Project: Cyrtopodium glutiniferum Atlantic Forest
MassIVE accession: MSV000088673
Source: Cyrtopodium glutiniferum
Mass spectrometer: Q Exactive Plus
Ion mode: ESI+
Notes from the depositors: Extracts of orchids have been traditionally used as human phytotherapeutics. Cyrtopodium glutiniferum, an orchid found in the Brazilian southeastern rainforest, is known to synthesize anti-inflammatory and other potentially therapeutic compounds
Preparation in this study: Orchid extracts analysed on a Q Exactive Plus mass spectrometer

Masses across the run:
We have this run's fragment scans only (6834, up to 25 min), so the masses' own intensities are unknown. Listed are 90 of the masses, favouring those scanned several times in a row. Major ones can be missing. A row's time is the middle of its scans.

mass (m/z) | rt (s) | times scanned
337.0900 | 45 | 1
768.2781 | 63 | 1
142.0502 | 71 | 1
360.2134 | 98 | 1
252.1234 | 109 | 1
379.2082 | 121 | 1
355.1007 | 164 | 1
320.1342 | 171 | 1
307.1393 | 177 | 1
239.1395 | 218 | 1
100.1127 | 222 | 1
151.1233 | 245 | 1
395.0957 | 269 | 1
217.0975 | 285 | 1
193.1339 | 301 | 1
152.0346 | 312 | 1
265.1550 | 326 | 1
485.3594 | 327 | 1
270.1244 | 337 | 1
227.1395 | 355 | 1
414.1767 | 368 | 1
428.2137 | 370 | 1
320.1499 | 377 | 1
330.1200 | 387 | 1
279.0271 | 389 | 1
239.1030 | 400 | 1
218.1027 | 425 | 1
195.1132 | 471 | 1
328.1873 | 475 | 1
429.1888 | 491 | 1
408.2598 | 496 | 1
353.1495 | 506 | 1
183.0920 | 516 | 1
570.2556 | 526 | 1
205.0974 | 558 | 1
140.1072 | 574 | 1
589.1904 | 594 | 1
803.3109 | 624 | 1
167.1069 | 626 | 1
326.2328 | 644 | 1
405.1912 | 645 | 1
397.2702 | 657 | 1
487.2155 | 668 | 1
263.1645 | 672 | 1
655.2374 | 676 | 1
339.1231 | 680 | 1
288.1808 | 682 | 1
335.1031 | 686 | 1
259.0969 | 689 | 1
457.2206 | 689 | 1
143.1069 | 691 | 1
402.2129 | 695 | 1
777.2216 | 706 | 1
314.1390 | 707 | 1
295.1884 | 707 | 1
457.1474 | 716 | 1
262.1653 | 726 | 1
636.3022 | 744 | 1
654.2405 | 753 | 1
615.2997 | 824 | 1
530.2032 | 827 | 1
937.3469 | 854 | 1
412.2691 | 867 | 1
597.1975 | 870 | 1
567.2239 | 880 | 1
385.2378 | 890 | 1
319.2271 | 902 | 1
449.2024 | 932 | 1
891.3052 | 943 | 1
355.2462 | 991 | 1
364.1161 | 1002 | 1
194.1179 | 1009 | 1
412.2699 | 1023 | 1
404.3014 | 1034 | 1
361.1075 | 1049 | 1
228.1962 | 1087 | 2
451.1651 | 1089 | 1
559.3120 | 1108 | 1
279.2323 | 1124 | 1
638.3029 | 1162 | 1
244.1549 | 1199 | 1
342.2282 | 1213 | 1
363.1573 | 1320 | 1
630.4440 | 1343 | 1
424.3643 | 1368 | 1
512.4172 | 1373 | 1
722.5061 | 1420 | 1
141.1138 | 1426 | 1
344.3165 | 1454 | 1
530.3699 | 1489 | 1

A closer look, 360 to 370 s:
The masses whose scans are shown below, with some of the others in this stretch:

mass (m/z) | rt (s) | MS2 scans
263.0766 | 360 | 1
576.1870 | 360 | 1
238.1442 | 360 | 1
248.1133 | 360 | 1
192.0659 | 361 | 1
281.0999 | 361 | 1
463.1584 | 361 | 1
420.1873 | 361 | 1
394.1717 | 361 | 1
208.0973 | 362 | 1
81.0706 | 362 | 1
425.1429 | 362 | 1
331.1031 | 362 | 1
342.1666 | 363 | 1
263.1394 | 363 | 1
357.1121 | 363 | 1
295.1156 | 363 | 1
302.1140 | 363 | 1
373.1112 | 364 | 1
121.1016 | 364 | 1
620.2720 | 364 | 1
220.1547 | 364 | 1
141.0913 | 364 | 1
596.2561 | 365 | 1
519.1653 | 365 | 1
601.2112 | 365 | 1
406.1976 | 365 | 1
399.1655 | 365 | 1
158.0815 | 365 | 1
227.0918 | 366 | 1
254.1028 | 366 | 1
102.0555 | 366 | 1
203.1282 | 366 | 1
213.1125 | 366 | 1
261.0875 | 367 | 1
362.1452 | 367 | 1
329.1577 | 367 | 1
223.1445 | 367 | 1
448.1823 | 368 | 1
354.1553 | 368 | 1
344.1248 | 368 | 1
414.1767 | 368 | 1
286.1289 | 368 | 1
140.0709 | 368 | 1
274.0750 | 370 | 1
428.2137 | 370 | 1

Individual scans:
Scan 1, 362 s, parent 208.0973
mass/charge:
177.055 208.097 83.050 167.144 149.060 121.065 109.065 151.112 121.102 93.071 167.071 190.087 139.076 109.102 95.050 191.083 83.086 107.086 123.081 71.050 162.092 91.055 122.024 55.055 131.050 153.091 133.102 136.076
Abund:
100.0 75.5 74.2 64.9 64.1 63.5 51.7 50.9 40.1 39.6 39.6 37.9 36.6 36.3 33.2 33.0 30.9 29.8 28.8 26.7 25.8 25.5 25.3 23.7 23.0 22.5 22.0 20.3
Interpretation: Ion formula C11H14NO3+; adduct and structure open. Estimated probability 0.99.
Peak assignments:
  208.097: C11H14NO3+ precursor
  190.087: C11H12NO2+ (H2O lost)
  177.055: C10H9O3+ (CH5N lost)
  167.071: C9H11O3+ (C2H3N lost)
  162.092: C10H12NO+ (CH2O2 lost)
  153.091: C9H13O2+ (C2HNO lost)
  149.060: C9H9O2+ (C2H5NO lost)
  139.076: C8H11O2+ (C3H3NO lost)
  136.076: C8H10NO+ (C3H4O2 lost)
  133.102: C10H13+ (CHNO3 lost)
  131.050: C9H7O+ (C2H7NO2 lost)
  123.081: C8H11O+ (C3H3NO2 lost)
  122.024: C6H4NO2+ (C5H10O lost)
  121.102: C9H13+ (C2HNO3 lost)
  121.065: C8H9O+ (C3H5NO2 lost)
  109.102: C8H13+ (C3HNO3 lost)
  109.065: C7H9O+ (C4H5NO2 lost)
  107.086: C8H11+ (C3H3NO3 lost)
  95.050: C6H7O+ (C5H7NO2 lost)
  93.071: C7H9+ (C4H5NO3 lost)
  91.055: C7H7+ (C4H7NO3 lost)
  83.086: C6H11+ (C5H3NO3 lost)
  83.050: C5H7O+ (C6H7NO2 lost)
  71.050: C4H7O+ (C7H7NO2 lost)
  55.055: C4H7+ (C7H7NO3 lost)

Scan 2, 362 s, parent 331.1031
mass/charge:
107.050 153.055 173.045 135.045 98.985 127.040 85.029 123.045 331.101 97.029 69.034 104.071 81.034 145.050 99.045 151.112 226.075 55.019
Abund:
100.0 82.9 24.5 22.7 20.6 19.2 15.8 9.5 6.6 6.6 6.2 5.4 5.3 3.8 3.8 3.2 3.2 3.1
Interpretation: Ion C14H19O9+, likely [M+H]+ of C14H18O9; structure open. Estimated probability 0.83.
Peak assignments:
  331.101: C14H19O9+ precursor
  173.045: C7H9O5+ (C7H10O4 lost)
  153.055: C8H9O3+ (C6H10O6 lost)
  135.045: C8H7O2+ (C6H12O7 lost)
  127.040: C6H7O3+
  123.045: C7H7O2+
  107.050: C7H7O+
  97.029: C5H5O2+
  85.029: C4H5O2+
  81.034: C5H5O+
  69.034: C4H5O+

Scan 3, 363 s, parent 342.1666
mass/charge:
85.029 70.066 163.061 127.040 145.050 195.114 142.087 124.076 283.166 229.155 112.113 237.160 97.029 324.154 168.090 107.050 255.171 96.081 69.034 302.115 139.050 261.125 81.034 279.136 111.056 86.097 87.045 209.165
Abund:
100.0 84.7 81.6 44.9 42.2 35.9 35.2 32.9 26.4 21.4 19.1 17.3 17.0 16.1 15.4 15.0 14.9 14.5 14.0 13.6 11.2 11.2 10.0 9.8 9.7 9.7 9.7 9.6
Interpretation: C15H24N3O6+ fits the precursor's mass; [M+H]+ of C15H23N3O6. Structure not assigned.
Peak assignments:
  283.166: C14H23N2O4+ (CHNO2 lost)
  261.125: C14H17N2O3+
  255.171: C13H23N2O3+ (C2HNO3 lost)
  237.160: C13H21N2O2+ (C2H3NO4 lost)
  229.155: C11H21N2O3+ (C4H3NO3 lost)
  209.165: C12H21N2O+ (C3H3NO5 lost)
  195.114: C10H15N2O2+ (C5H9NO4 lost)
  168.090: C8H12N2O2+•
  163.061: C6H11O5+ (C9H13N3O lost)
  145.050: C6H9O4+ (C9H15N3O2 lost)
  142.087: C7H12NO2+
  139.050: C6H7N2O2+
  127.040: C6H7O3+
  124.076: C7H10NO+
  112.113: C7H14N+
  111.056: C5H7N2O+
  107.050: C7H7O+
  97.029: C5H5O2+
  96.081: C6H10N+
  87.045: C4H7O2+
  86.097: C5H12N+
  85.029: C4H5O2+
  81.034: C5H5O+
  70.066: C4H8N+
  69.034: C4H5O+

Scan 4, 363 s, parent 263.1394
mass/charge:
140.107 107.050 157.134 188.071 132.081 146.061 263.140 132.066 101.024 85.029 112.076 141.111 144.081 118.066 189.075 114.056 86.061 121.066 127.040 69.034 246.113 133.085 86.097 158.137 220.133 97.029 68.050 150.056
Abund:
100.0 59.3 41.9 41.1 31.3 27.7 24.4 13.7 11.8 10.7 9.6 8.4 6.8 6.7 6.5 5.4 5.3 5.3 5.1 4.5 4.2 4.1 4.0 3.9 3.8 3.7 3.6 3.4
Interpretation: Ion formula C14H19N2O3+; adduct and structure open. Estimated probability 1.00.
Peak assignments:
  263.140: C14H19N2O3+ precursor
  246.113: C14H16NO3+ (NH3 lost)
  188.071: C11H10NO2+ (C3H9NO lost)
  146.061: C9H8NO+ (C5H11NO2 lost)
  144.081: C10H10N+ (C4H9NO3 lost)
  140.107: C8H14NO+ (C6H5NO2 lost)
  132.081: C9H10N+ (C5H9NO3 lost)
  132.066: C5H10NO3+ (C9H9N lost)
  127.040: C6H7O3+ (C8H12N2 lost)
  121.066: C8H9O+ (C6H10N2O2 lost)
  118.066: C8H8N+ (C6H11NO3 lost)
  114.056: C5H8NO2+ (C9H11NO lost)
  112.076: C6H10NO+ (C8H9NO2 lost)
  107.050: C7H7O+ (C7H12N2O2 lost)
  101.024: C4H5O3+ (C10H14N2 lost)
  86.097: C5H12N+ (C9H7NO3 lost)
  86.061: C4H8NO+ (C10H11NO2 lost)
  85.029: C4H5O2+ (C10H14N2O lost)
  69.034: C4H5O+ (C10H14N2O2 lost)

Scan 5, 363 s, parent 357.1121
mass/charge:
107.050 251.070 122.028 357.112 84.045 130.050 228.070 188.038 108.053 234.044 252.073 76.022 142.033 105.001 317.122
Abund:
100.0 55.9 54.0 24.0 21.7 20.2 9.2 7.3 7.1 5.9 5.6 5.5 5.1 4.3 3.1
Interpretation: Ion C15H21N2O6S+, likely [M+H]+ of C15H20N2O6S; structure open. Estimated probability 0.93. Likely class: Carboxylic acids and derivatives.
Peak assignments:
  357.112: C15H21N2O6S+ precursor
  251.070: C8H15N2O5S+ (C7H6O lost)
  234.044: C8H12NO5S+ (C7H9NO lost)
  228.070: C10H14NO3S+ (C5H7NO3 lost)
  188.038: C7H10NO3S+ (C8H11NO3 lost)
  142.033: C6H8NOS+
  130.050: C5H8NO3+
  122.028: C3H8NO2S+
  107.050: C7H7O+
  105.001: C3H5O2S+
  84.045: C4H6NO+
  76.022: C2H6NS+

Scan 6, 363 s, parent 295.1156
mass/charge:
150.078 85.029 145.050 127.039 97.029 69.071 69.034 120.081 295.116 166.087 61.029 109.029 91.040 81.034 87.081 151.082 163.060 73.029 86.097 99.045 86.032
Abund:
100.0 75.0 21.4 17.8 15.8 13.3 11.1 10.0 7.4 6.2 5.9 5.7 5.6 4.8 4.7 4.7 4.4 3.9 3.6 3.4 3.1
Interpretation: Formula candidates: C11H15N6O4+ 0.53. The first would be C11H14N6O4 as [M+H]+. If C11H15N6O4+: assigned product ions: 150.078 C6H8N5+, 145.050 C6H9O4+, 127.039 C6H7O3+, 120.081 C8H10N+, 109.029 C6H5O2+, 97.029 C5H5O2+, 91.040 C3H7O3+, 87.081 C5H11O+, 85.029 C4H5O2+, 81.034 C5H5O+, 69.071 C5H9+, 69.034 C4H5O+, 61.029 C2H5O2+.

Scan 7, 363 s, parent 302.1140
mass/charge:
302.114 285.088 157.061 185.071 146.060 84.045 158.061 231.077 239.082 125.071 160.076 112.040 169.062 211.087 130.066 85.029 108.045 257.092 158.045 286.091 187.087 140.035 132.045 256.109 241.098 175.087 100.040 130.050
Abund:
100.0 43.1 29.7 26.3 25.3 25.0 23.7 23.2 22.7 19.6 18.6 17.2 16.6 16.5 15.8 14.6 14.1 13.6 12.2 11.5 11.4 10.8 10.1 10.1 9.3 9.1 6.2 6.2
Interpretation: Ion formula C15H16N3O4+; adduct and structure open. Estimated probability 0.99.
Peak assignments:
  302.114: C15H16N3O4+ precursor
  285.088: C15H13N2O4+ (NH3 lost)
  256.109: C14H14N3O2+ (CH2O2 lost)
  241.098: C14H13N2O2+ (CH3NO2 lost)
  239.082: C14H11N2O2+ (CH5NO2 lost)
  231.077: C12H11N2O3+ (C3H5NO lost)
  211.087: C13H11N2O+ (C2H5NO3 lost)
  187.087: C11H11N2O+ (C4H5NO3 lost)
  185.071: C11H9N2O+ (C4H7NO3 lost)
  175.087: C10H11N2O+ (C5H5NO3 lost)
  169.062: C7H9N2O3+ (C8H7NO lost)
  160.076: C10H10NO+ (C5H6N2O3 lost)
  158.061: C10H8NO+ (C5H8N2O3 lost)
  158.045: C6H8NO4+ (C9H8N2 lost)
  157.061: C6H9N2O3+ (C9H7NO lost)
  146.060: C9H8NO+ (C6H8N2O3 lost)
  140.035: C6H6NO3+ (C9H10N2O lost)
  132.045: C8H6NO+ (C7H10N2O3 lost)
  130.066: C9H8N+ (C6H8N2O4 lost)
  130.050: C5H8NO3+ (C10H8N2O lost)
  125.071: C6H9N2O+ (C9H7NO3 lost)
  112.040: C5H6NO2+ (C10H10N2O2 lost)
  108.045: C6H6NO+ (C9H10N2O3 lost)
  100.040: C4H6NO2+
  85.029: C4H5O2+
  84.045: C4H6NO+

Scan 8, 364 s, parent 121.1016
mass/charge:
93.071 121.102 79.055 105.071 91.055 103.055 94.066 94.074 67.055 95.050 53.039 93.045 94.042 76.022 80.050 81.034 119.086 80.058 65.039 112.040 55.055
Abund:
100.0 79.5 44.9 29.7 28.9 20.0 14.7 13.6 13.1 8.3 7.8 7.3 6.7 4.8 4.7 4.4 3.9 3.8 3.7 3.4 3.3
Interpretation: Ion formula C9H13+; adduct and structure open. May be an in-source fragment. Estimated probability 0.96.
Peak assignments:
  121.102: C9H13+ precursor
  105.071: C8H9+ (CH4 lost)
  93.071: C7H9+ (C2H4 lost)
  91.055: C7H7+ (C2H6 lost)
  79.055: C6H7+ (C3H6 lost)
  67.055: C5H7+ (C4H6 lost)
  53.039: C4H5+ (C5H8 lost)

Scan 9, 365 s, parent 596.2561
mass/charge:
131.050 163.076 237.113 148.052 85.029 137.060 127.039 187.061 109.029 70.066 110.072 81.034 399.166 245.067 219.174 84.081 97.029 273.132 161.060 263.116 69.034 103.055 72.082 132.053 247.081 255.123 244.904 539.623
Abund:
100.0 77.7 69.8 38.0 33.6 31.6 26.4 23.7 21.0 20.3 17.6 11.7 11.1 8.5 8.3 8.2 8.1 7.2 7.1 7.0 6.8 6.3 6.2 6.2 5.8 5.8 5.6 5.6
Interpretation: Ion formula C25H42NO15+; adduct and structure open. Estimated probability 1.00.
Peak assignments:
  399.166: C19H27O9+ (C6H15NO6 lost)
  245.067: C10H13O7+
  237.113: C13H17O4+
  187.061: C8H11O5+
  163.076: C10H11O2+
  161.060: C10H9O2+
  148.052: C9H8O2+•
  137.060: C8H9O2+
  131.050: C9H7O+
  127.039: C6H7O3+
  109.029: C6H5O2+
  103.055: C8H7+
  97.029: C5H5O2+
  85.029: C4H5O2+
  81.034: C5H5O+
  69.034: C4H5O+

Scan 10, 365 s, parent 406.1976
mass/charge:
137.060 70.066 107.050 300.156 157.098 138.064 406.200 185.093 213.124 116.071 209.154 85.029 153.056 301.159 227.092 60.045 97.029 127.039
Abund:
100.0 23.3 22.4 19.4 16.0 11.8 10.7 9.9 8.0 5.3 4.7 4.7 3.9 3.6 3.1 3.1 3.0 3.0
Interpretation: Best ion formula, uncertain: C20H28N3O6+. Estimated probability 0.54.
Peak assignments:
  406.200: C20H28N3O6+ precursor
  300.156: C13H22N3O5+ (C7H6O lost)
  213.124: C10H17N2O3+ (C10H11NO3 lost)
  209.154: C13H21O2+ (C7H7N3O4 lost)
  185.093: C8H13N2O3+
  157.098: C7H13N2O2+
  137.060: C8H9O2+
  116.071: C5H10NO2+
  107.050: C7H7O+
  85.029: C4H5O2+
  70.066: C4H8N+

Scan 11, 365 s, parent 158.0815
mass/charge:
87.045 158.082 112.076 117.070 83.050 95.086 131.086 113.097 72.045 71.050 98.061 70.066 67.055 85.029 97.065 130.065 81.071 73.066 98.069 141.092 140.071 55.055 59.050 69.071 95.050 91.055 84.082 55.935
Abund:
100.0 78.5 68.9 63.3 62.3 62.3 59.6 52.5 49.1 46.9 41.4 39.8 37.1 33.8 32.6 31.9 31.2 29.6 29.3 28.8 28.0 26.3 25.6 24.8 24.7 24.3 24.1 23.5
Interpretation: Ion C7H12NO3+, likely [M+H]+ of C7H11NO3; structure open. Estimated probability 0.84.
Structure candidates for C7H11NO3 [M+H]+, most likely first:
  Paramethadione, CCC1(C)OC(=O)N(C)C1=O, p=0.16
  not listed, p=0.84
Peak assignments:
  158.082: C7H12NO3+ precursor
  140.071: C7H10NO2+ (H2O lost)
  112.076: C6H10NO+ (CH2O2 lost)
  98.061: C5H8NO+ (C2H4O2 lost)
  97.065: C6H9O+ (CH3NO2 lost)
  95.050: C6H7O+ (CH5NO2 lost)
  87.045: C4H7O2+ (C3H5NO lost)
  85.029: C4H5O2+ (C3H7NO lost)
  84.082: C5H10N+ (C2H2O3 lost)
  83.050: C5H7O+ (C2H5NO2 lost)
  81.071: C6H9+ (CH3NO3 lost)
  73.066: C4H9O+ (C3H3NO2 lost)
  72.045: C3H6NO+ (C4H6O2 lost)
  71.050: C4H7O+ (C3H5NO2 lost)
  70.066: C4H8N+ (C3H4O3 lost)
  69.071: C5H9+ (C2H3NO3 lost)
  67.055: C5H7+ (C2H5NO3 lost)
  59.050: C3H7O+ (C4H5NO2 lost)
  55.055: C4H7+ (C3H5NO3 lost)

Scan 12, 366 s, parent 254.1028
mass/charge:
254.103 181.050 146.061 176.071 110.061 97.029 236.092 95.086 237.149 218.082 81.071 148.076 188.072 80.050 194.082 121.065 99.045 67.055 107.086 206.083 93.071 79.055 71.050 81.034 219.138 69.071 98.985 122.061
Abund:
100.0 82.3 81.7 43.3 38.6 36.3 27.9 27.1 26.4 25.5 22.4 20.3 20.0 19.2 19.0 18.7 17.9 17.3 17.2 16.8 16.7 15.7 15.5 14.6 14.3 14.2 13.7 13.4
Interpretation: Ion formula C12H16NO5+; adduct and structure open. Estimated probability 0.99.
Peak assignments:
  254.103: C12H16NO5+ precursor
  236.092: C12H14NO4+ (H2O lost)
  218.082: C12H12NO3+ (2 H2O lost)
  206.083: C11H12NO3+ (CH4O2 lost)
  194.082: C10H12NO3+ (C2H4O2 lost)
  188.072: C11H10NO2+
  181.050: C9H9O4+ (C3H7NO lost)
  176.071: C10H10NO2+ (C2H6O3 lost)
  148.076: C9H10NO+ (C3H6O4 lost)
  146.061: C9H8NO+ (C3H8O4 lost)
  122.061: C7H8NO+ (C5H8O4 lost)
  121.065: C8H9O+ (C4H7NO4 lost)
  110.061: C6H8NO+ (C6H8O4 lost)
  107.086: C8H11+ (C4H5NO5 lost)
  99.045: C5H7O2+ (C7H9NO3 lost)
  97.029: C5H5O2+ (C7H11NO3 lost)
  95.086: C7H11+ (C5H5NO5 lost)
  93.071: C7H9+ (C5H7NO5 lost)
  81.071: C6H9+ (C6H7NO5 lost)
  81.034: C5H5O+ (C7H11NO4 lost)
  80.050: C5H6N+ (C7H10O5 lost)
  79.055: C6H7+ (C6H9NO5 lost)
  71.050: C4H7O+ (C8H9NO4 lost)
  69.071: C5H9+ (C7H7NO5 lost)
  67.055: C5H7+ (C7H9NO5 lost)

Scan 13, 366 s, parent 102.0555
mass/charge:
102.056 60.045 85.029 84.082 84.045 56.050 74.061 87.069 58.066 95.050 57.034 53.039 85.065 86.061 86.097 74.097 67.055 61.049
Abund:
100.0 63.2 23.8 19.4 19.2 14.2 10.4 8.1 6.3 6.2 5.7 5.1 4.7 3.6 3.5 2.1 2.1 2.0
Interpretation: Ion formula C4H8NO2+; adduct and structure open. Estimated probability 0.99.
Peak assignments:
  102.056: C4H8NO2+ precursor
  85.029: C4H5O2+ (NH3 lost)
  84.045: C4H6NO+ (H2O lost)
  74.061: C3H8NO+ (CO lost)
  60.045: C2H6NO+ (C2H2O lost)
  58.066: C3H8N+ (CO2 lost)
  57.034: C3H5O+ (CH3NO lost)
  56.050: C3H6N+ (CH2O2 lost)

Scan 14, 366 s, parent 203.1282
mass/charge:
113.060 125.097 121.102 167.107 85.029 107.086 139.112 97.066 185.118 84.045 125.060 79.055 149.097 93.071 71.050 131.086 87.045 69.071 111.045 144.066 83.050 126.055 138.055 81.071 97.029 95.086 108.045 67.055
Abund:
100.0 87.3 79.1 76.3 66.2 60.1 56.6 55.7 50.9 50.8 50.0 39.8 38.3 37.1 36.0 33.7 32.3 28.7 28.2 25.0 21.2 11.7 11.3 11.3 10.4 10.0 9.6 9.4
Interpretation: Ion formula C10H19O4+; adduct and structure open. Estimated probability 1.00.
Peak assignments:
  185.118: C10H17O3+ (H2O lost)
  167.107: C10H15O2+ (2 H2O lost)
  149.097: C10H13O+ (3 H2O lost)
  139.112: C9H15O+ (CH2O2 + H2O lost)
  131.086: C10H11+
  125.097: C8H13O+ (C2H6O3 lost)
  125.060: C7H9O2+
  121.102: C9H13+
  113.060: C6H9O2+ (C4H10O2 lost)
  111.045: C6H7O2+
  107.086: C8H11+
  97.066: C6H9O+ (C4H10O3 lost)
  97.029: C5H5O2+
  95.086: C7H11+ (C3H8O4 lost)
  93.071: C7H9+
  87.045: C4H7O2+ (C6H12O2 lost)
  85.029: C4H5O2+ (C6H14O2 lost)
  83.050: C5H7O+ (C5H12O3 lost)
  81.071: C6H9+ (C4H10O4 lost)
  79.055: C6H7+
  71.050: C4H7O+ (C6H12O3 lost)
  69.071: C5H9+ (C5H10O4 lost)
  67.055: C5H7+ (C5H12O4 lost)

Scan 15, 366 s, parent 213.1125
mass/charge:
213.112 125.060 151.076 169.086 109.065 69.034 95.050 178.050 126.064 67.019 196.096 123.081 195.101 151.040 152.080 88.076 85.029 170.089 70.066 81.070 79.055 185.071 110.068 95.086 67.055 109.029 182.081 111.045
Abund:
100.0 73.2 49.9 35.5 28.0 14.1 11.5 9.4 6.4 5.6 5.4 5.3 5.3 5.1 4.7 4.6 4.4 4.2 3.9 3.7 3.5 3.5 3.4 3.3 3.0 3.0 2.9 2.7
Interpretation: Ion C11H17O4+, likely [M+H]+ of C11H16O4; structure open. Estimated probability 0.96.
Peak assignments:
  213.112: C11H17O4+ precursor
  169.086: C9H13O3+ (C2H4O lost)
  151.076: C9H11O2+ (C2H6O2 lost)
  151.040: C8H7O3+
  125.060: C7H9O2+ (C4H8O2 lost)
  123.081: C8H11O+ (C3H6O3 lost)
  109.065: C7H9O+ (C4H8O3 lost)
  109.029: C6H5O2+ (C5H12O2 lost)
  95.086: C7H11+ (C4H6O4 lost)
  95.050: C6H7O+ (C5H10O3 lost)
  85.029: C4H5O2+ (C7H12O2 lost)
  81.070: C6H9+ (C5H8O4 lost)
  79.055: C6H7+ (C5H10O4 lost)
  69.034: C4H5O+ (C7H12O3 lost)
  67.055: C5H7+ (C6H10O4 lost)
  67.019: C4H3O+ (C7H14O3 lost)

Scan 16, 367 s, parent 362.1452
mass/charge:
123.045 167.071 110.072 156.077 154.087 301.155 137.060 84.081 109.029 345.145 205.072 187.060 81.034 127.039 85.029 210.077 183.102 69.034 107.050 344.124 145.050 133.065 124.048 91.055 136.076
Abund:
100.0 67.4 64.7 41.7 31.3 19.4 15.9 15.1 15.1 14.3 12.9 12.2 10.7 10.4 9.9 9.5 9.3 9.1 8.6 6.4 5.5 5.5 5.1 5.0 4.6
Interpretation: Ion formula C15H24NO9+; adduct and structure open. Estimated probability 0.94. Likely class: Organooxygen compounds.
Peak assignments:
  210.077: C10H12NO4+ (C5H12O5 lost)
  205.072: C8H13O6+ (C7H11NO3 lost)
  187.060: C8H11O5+ (C7H13NO4 lost)
  183.102: C10H15O3+ (C5H9NO6 lost)
  167.071: C9H11O3+ (C6H13NO6 lost)
  154.087: C8H12NO2+
  145.050: C6H9O4+
  137.060: C8H9O2+
  133.065: C9H9O+
  127.039: C6H7O3+
  123.045: C7H7O2+
  109.029: C6H5O2+
  107.050: C7H7O+
  91.055: C7H7+
  85.029: C4H5O2+
  81.034: C5H5O+
  69.034: C4H5O+

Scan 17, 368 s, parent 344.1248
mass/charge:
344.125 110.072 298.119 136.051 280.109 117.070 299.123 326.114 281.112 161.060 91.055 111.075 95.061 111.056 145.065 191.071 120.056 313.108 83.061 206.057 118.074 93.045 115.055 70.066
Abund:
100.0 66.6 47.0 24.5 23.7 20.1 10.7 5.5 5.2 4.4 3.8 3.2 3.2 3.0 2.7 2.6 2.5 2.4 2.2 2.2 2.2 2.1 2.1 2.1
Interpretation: Ion C17H18N3O5+, likely [M+H]+ of C17H17N3O5; structure open. Estimated probability 0.81. Likely class: Carboxylic acids and derivatives.
Peak assignments:
  344.125: C17H18N3O5+ precursor
  326.114: C17H16N3O4+ (H2O lost)
  298.119: C16H16N3O3+ (CH2O2 lost)
  280.109: C16H14N3O2+ (CH2O2 + H2O lost)
  161.060: C10H9O2+ (C7H9N3O3 lost)
  145.065: C10H9O+ (C7H9N3O4 lost)
  136.051: C6H6N3O+
  117.070: C9H9+
  111.056: C5H7N2O+
  110.072: C5H8N3+
  95.061: C5H7N2+
  91.055: C7H7+

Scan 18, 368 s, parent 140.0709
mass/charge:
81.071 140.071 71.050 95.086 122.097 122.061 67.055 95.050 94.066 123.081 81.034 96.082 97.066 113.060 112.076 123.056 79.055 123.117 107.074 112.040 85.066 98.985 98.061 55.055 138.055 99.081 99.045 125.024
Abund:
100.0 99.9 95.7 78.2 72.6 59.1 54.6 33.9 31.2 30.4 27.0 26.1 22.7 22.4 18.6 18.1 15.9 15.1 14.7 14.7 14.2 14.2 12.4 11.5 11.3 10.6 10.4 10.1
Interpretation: Ion formula C7H10NO2+; adduct and structure open. Estimated probability 0.99.
Peak assignments:
  140.071: C7H10NO2+ precursor
  122.061: C7H8NO+ (H2O lost)
  113.060: C6H9O2+ (HCN lost)
  112.076: C6H10NO+ (CO lost)
  112.040: C5H6NO2+ (C2H4 lost)
  99.045: C5H7O2+ (C2H3N lost)
  98.061: C5H8NO+ (C2H2O lost)
  97.066: C6H9O+ (HNCO lost)
  96.082: C6H10N+ (CO2 lost)
  95.050: C6H7O+ (CH3NO lost)
  94.066: C6H8N+ (CH2O2 lost)
  85.066: C5H9O+ (C2HNO lost)
  81.071: C6H9+ (CHNO2 lost)
  81.034: C5H5O+ (C2H5NO lost)
  79.055: C6H7+ (CH3NO2 lost)
  71.050: C4H7O+ (C3H3NO lost)
  67.055: C5H7+ (C2H3NO2 lost)
  55.055: C4H7+ (C3H3NO2 lost)

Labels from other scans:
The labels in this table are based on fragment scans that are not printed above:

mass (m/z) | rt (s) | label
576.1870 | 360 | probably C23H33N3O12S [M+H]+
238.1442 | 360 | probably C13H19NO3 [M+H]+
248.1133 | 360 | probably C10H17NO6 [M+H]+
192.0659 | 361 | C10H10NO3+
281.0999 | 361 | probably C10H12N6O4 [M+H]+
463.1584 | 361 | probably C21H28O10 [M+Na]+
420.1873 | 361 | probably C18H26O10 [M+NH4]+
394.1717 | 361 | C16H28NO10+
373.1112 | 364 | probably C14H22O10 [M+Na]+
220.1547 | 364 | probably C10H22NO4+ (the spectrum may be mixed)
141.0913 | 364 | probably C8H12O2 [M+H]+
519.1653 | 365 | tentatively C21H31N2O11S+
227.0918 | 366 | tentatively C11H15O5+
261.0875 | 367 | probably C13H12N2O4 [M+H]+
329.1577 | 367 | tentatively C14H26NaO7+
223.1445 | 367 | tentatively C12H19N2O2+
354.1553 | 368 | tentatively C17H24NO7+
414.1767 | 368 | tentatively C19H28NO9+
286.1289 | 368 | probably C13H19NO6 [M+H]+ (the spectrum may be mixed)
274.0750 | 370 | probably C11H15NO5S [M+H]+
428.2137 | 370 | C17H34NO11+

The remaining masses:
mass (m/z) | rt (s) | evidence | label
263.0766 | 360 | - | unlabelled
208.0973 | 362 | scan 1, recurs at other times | C11H14NO3+ (perhaps background, or a peak's tail)
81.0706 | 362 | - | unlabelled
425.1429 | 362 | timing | probably [M+Na]+ of the molecule that gives 420.1873 (C18H26O10)
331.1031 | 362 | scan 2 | probably C14H18O9 [M+H]+
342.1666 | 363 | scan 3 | probably C15H23N3O6 [M+H]+
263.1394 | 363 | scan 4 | C14H19N2O3+
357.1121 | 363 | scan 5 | probably C15H20N2O6S [M+H]+
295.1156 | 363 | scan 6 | unlabelled
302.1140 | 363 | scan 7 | C15H16N3O4+
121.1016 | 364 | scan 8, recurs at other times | C9H13+ (perhaps background, or a peak's tail)
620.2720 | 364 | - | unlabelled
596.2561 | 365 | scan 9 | C25H42NO15+
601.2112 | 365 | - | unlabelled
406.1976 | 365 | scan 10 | tentatively C20H28N3O6+
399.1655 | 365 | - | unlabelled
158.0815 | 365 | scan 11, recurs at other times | probably C7H11NO3 [M+H]+ (perhaps background, or a peak's tail)
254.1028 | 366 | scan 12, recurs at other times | C12H16NO5+ (perhaps background, or a peak's tail)
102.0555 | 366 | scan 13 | C4H8NO2+
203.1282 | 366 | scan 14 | C10H19O4+
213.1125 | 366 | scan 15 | probably C11H16O4 [M+H]+
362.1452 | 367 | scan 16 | C15H24NO9+
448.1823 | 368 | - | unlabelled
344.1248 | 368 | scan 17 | probably C17H17N3O5 [M+H]+
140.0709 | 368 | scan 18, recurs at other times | C7H10NO2+ (perhaps background, or a peak's tail)

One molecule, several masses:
- At 361 s, 2 masses probably come from one molecule, C18H26O10: 420.1873 [M+NH4]+ and 425.1429 [M+Na]+.